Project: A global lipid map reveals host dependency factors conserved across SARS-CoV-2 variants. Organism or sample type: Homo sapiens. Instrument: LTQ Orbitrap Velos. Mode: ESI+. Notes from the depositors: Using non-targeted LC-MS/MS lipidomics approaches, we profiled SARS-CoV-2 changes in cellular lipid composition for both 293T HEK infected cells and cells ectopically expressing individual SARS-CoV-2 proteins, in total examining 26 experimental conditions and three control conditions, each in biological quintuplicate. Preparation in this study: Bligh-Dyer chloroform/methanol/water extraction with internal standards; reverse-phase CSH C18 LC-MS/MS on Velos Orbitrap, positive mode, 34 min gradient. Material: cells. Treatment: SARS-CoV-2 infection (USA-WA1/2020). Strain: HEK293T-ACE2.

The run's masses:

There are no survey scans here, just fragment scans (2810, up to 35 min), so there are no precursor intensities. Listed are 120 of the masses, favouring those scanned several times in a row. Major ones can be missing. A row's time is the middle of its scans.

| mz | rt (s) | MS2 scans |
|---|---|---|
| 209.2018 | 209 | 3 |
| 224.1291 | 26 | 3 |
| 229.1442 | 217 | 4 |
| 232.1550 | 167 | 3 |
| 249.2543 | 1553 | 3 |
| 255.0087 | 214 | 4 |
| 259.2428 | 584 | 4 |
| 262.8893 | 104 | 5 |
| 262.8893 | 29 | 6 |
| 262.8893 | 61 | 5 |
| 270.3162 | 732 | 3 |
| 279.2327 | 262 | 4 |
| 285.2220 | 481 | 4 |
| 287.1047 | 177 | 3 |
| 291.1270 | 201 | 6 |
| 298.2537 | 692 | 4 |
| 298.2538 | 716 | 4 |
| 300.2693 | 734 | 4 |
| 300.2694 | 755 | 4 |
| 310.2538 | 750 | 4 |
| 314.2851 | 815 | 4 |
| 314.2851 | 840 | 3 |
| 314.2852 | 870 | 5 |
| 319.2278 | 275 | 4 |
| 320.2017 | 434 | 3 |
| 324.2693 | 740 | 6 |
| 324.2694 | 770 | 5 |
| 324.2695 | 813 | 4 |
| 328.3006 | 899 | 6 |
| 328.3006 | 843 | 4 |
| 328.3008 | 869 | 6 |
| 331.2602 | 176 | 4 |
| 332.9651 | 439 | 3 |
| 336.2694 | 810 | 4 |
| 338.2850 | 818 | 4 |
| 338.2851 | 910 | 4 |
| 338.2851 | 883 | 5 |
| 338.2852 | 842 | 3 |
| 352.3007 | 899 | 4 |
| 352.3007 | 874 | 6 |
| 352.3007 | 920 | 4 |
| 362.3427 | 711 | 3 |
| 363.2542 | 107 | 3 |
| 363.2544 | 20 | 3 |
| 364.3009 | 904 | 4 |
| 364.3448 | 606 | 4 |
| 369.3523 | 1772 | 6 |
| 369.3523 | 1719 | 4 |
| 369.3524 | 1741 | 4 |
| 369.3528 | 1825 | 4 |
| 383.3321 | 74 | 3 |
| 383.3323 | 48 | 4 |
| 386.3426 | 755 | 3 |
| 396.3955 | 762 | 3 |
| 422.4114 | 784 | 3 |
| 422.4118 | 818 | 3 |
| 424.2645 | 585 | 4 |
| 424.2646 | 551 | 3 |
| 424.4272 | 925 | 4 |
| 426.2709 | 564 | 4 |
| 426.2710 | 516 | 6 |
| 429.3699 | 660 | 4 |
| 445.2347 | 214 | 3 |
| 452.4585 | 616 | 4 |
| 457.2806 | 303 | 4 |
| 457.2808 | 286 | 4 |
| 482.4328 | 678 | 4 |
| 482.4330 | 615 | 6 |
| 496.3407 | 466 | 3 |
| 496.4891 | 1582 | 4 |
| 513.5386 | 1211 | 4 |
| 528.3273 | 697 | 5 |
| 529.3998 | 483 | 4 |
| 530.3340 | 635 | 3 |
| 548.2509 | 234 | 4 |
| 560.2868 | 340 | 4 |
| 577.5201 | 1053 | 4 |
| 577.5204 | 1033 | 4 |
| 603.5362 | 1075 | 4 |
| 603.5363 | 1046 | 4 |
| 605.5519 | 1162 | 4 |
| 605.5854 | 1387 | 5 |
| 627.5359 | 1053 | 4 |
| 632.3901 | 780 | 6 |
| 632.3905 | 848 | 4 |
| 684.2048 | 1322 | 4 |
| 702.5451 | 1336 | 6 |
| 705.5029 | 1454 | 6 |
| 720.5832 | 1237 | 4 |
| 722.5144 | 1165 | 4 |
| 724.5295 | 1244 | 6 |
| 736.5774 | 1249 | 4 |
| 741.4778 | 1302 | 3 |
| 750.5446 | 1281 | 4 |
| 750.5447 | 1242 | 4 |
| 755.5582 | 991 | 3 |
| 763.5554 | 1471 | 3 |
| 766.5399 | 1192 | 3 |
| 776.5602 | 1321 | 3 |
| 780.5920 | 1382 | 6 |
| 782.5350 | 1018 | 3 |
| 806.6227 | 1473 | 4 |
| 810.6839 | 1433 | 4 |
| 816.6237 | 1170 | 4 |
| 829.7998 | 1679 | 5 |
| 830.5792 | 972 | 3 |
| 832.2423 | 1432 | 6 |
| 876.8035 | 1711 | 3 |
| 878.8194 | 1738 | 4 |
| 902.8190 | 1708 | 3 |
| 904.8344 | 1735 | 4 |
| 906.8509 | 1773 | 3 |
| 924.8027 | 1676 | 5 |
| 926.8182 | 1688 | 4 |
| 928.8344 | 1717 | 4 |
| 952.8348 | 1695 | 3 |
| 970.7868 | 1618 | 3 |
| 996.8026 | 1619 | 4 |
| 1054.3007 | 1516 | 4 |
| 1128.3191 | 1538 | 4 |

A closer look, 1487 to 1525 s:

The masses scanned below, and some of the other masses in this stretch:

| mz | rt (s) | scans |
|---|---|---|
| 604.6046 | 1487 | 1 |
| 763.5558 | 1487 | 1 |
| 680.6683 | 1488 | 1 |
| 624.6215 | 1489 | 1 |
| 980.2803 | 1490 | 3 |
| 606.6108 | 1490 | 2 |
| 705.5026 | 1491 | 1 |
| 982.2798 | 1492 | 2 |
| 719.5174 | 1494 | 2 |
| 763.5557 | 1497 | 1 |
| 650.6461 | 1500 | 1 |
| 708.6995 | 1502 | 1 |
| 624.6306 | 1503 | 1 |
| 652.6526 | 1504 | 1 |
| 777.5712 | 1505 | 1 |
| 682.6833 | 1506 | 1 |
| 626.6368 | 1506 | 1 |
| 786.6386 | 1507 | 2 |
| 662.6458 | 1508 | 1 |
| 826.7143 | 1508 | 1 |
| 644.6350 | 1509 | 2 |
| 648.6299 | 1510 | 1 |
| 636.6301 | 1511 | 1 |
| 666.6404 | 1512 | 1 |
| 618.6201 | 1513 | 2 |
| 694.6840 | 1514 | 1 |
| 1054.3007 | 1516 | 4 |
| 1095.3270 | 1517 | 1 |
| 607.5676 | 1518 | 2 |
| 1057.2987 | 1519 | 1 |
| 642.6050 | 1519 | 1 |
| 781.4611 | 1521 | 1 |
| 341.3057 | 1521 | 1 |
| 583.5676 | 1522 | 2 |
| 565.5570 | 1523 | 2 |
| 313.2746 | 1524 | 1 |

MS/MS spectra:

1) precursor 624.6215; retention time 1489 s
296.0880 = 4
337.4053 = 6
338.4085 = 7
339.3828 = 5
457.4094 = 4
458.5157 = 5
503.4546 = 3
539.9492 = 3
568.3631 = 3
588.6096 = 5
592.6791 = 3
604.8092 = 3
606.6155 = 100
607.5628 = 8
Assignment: Best ion formula, uncertain: C40H80NO3+. What was isolated is the M+2 isotope of that ion.

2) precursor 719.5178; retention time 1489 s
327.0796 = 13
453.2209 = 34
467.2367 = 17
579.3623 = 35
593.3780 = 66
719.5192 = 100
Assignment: Ion C46H72O4P+, likely [M+H]+ of C46H71O4P; structure open.
Peak formulas, by exact mass:
  327.0796 C18H16O4P+
  453.2209 C27H34O4P+
  467.2367 C28H36O4P+
  579.3623 C36H52O4P+
  593.3780 C37H54O4P+
  719.5192 precursor

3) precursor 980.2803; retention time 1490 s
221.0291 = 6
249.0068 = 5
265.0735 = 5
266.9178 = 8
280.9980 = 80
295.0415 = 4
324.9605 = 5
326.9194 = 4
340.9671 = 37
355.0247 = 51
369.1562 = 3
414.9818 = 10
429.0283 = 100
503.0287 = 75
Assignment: Likely siloxane background ion. This scan alone may not settle the call.

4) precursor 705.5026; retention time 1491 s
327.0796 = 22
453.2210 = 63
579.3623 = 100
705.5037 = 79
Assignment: Best ion formula, uncertain: C45H70O4P+. This scan alone may not settle the call.
Structure candidates for C45H69O4P [M+H]+, most likely first:
  tris(2-nonylphenyl) phosphate, CCCCCCCCCc1ccccc1OP(=O)(Oc1ccccc1CCCCCCCCC)Oc1ccccc1CCCCCCCCC (0.25)
  tris(4-nonylphenyl) phosphate, CCCCCCCCCc1ccc(OP(=O)(Oc2ccc(CCCCCCCCC)cc2)Oc2ccc(CCCCCCCCC)cc2)cc1 (0.03)
  not listed (0.72)
Peak formulas, by exact mass:
  327.0796 C18H16O4P+
  453.2210 C27H34O4P+
  579.3623 C36H52O4P+
  705.5037 precursor

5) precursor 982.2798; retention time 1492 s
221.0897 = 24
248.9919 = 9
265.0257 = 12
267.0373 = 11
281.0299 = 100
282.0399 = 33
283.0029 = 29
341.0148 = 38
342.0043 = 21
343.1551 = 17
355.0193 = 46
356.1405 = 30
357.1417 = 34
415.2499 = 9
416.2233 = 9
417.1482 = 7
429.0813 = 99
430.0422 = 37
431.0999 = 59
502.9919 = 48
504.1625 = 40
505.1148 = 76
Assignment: Likely siloxane background ion. This scan alone may not settle the call.

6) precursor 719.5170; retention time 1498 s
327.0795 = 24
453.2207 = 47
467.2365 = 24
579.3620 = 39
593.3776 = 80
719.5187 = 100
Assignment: Best ion formula, uncertain: C46H72O4P+. This scan alone may not settle the call.
Peak formulas, by exact mass:
  327.0795 C18H16O4P+
  453.2207 C27H34O4P+
  467.2365 C28H36O4P+
  579.3620 C36H52O4P+
  593.3776 C37H54O4P+
  719.5187 precursor

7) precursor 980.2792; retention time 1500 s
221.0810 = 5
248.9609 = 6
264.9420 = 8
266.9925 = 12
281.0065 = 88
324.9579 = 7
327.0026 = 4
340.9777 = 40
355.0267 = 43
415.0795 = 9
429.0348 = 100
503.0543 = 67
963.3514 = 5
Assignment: Likely siloxane background ion. This scan alone may not settle the call.

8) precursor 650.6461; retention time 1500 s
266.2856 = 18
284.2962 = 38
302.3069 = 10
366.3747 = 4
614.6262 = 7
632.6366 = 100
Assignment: Tentatively the lipid Cer 42:1;O2 (C42H83NO3, [M+H]+).
Peak formulas, by exact mass:
  266.2856 C18H36N+
  284.2962 C18H38NO+
  302.3069 C18H40NO2+
  614.6262 C42H80NO+ (loss of 2 H2O)
  632.6366 C42H82NO2+ (loss of H2O)

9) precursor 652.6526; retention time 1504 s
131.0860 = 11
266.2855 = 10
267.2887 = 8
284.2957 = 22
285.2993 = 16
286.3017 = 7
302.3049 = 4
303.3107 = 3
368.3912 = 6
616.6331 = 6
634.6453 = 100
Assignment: Best ion formula, uncertain: C42H84NO3+. What was isolated is the M+2 isotope of that ion.

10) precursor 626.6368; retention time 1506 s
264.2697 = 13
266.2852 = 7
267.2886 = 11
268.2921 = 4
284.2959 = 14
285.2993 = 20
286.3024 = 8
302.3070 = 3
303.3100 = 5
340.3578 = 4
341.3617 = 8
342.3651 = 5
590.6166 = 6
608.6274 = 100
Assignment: Best ion formula, uncertain: C40H82NO3+. What was isolated is the M+2 isotope of that ion.

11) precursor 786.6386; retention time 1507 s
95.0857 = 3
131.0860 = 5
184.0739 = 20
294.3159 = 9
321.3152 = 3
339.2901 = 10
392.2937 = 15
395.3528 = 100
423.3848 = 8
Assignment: Tentatively the lipid PE O-40:2 (C45H88NO7P, [M+H]+).
Peak formulas, by exact mass:
  131.0860 C10H11+
  184.0739 C5H15NO4P+
  294.3159 C20H40N+
  339.2901 C21H39O3+
  392.2937 C20H43NO4P+
  395.3528 C25H47O3+
  423.3848 C27H51O3+

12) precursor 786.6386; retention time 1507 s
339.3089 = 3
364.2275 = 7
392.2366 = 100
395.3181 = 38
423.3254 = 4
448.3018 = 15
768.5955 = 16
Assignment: Best ion formula, uncertain: C45H89NO7P+. This scan alone may not settle the call.
Peak formulas, by exact mass:
  392.2366 C22H35NO3P+
  395.3181 C24H43O4+

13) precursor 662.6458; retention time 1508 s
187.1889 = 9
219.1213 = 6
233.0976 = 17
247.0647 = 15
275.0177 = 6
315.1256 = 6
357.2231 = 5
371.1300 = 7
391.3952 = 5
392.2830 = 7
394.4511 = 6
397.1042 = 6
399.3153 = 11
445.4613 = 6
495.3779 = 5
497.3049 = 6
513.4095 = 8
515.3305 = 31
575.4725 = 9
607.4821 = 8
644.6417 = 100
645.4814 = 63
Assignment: Best ion formula, uncertain: C43H84NO3+. This scan alone may not settle the call.

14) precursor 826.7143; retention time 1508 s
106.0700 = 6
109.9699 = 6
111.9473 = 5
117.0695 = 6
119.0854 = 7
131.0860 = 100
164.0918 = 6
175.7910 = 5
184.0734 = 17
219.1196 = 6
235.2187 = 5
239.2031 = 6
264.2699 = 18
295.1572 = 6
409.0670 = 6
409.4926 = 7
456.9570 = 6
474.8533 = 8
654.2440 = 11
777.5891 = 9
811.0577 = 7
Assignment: Best ion formula, uncertain: C49H96NO8+. This scan alone may not settle the call.
Peak formulas, by exact mass:
  117.0695 C9H9+
  119.0854 C9H11+
  131.0860 C10H11+
  164.0918 C6H14NO4+
  264.2699 C18H34N+

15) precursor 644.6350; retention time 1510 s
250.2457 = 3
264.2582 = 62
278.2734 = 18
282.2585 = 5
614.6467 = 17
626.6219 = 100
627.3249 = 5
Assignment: Ion formula C43H82NO2+; adduct and structure open. This scan alone may not settle the call.

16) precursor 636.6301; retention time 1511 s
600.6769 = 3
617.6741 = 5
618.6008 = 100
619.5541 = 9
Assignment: Best ion formula, uncertain: C41H82NO3+. This ion alone may not settle the call. Much of the strong signal is not assigned to this ion.

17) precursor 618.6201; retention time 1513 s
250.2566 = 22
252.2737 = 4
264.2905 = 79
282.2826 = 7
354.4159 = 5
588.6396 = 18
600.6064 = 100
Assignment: Ion formula C41H80NO2+; adduct and structure open. This scan alone may not settle the call. Much of the strong signal is not assigned to this ion.

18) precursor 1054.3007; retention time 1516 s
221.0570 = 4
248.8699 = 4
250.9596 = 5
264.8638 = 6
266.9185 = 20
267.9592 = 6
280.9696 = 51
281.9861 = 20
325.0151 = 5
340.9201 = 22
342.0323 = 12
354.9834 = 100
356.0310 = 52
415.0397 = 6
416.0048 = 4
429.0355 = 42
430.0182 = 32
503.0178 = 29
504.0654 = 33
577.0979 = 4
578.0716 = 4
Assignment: Likely siloxane background ion. This scan alone may not settle the call.

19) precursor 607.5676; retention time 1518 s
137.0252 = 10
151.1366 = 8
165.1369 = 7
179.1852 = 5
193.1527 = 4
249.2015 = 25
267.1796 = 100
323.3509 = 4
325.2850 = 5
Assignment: Ion formula C39H75O4+; adduct and structure open. This scan alone may not settle the call. Much of the strong signal is not assigned to this ion.

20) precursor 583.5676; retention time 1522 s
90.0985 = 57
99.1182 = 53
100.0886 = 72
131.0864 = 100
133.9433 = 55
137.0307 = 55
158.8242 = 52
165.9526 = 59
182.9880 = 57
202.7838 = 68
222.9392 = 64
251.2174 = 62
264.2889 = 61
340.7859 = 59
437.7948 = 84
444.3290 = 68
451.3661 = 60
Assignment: Ion formula C37H75O4+; adduct and structure open. This scan alone may not settle the call.

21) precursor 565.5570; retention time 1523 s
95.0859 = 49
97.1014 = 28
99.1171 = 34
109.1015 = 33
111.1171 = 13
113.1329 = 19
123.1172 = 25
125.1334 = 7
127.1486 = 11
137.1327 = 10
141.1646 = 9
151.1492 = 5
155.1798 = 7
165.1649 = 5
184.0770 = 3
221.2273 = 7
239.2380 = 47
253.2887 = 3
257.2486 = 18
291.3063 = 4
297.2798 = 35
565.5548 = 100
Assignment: Best ion formula, uncertain: C37H73O3+. This ion alone may not settle the call.
Peak formulas, by exact mass:
  95.0859 C7H11+
  97.1014 C7H13+
  99.1171 C7H15+
  109.1015 C8H13+
  111.1171 C8H15+
  113.1329 C8H17+
  123.1172 C9H15+
  125.1334 C9H17+
  127.1486 C9H19+
  137.1327 C10H17+
  141.1646 C10H21+
  151.1492 C11H19+
  155.1798 C11H23+
  165.1649 C12H21+
  221.2273 C16H29+
  239.2380 C16H31O+
  257.2486 C16H33O2+
  291.3063 C21H39+
  297.2798 C19H37O2+
  565.5548 precursor

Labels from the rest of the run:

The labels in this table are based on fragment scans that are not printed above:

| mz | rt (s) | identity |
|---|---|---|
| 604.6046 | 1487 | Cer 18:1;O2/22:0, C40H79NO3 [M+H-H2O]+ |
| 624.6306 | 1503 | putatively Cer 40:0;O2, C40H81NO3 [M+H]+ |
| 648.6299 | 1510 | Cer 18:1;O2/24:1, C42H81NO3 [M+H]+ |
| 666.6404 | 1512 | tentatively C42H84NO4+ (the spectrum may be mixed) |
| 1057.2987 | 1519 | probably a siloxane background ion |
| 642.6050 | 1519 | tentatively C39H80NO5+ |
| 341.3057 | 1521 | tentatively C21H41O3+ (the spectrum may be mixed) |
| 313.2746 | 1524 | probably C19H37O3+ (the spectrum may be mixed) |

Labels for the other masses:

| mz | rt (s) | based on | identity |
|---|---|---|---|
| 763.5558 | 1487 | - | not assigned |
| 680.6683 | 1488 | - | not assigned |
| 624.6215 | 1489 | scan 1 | perhaps an isotope peak of C40H80NO3+ |
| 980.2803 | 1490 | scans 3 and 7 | probably a siloxane background ion |
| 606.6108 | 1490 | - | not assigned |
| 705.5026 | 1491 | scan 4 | tentatively C45H70O4P+ |
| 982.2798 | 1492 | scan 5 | probably a siloxane background ion |
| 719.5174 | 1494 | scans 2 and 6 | probably C46H71O4P [M+H]+ |
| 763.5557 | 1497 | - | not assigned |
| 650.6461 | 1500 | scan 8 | tentatively Cer 42:1;O2, C42H83NO3 [M+H]+ |
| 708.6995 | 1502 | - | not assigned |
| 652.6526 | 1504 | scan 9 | perhaps an isotope peak of C42H84NO3+ |
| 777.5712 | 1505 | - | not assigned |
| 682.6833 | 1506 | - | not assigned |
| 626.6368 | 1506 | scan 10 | perhaps an isotope peak of C40H82NO3+ |
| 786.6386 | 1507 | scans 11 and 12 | tentatively PE O-40:2, C45H88NO7P [M+H]+ |
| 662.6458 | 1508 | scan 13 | tentatively C43H84NO3+ |
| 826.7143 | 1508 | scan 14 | tentatively C49H96NO8+ |
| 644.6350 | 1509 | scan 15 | probably C43H82NO2+ |
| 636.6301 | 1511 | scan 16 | tentatively C41H82NO3+ (the spectrum may be mixed) |
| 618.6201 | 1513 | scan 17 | probably C41H80NO2+ (the spectrum may be mixed) |
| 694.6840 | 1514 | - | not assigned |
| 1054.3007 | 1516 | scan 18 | probably a siloxane background ion |
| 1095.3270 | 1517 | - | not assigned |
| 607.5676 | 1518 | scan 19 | probably C39H75O4+ (the spectrum may be mixed) |
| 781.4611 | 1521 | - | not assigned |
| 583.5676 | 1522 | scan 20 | probably C37H75O4+ |
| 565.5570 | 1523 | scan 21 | tentatively C37H73O3+ |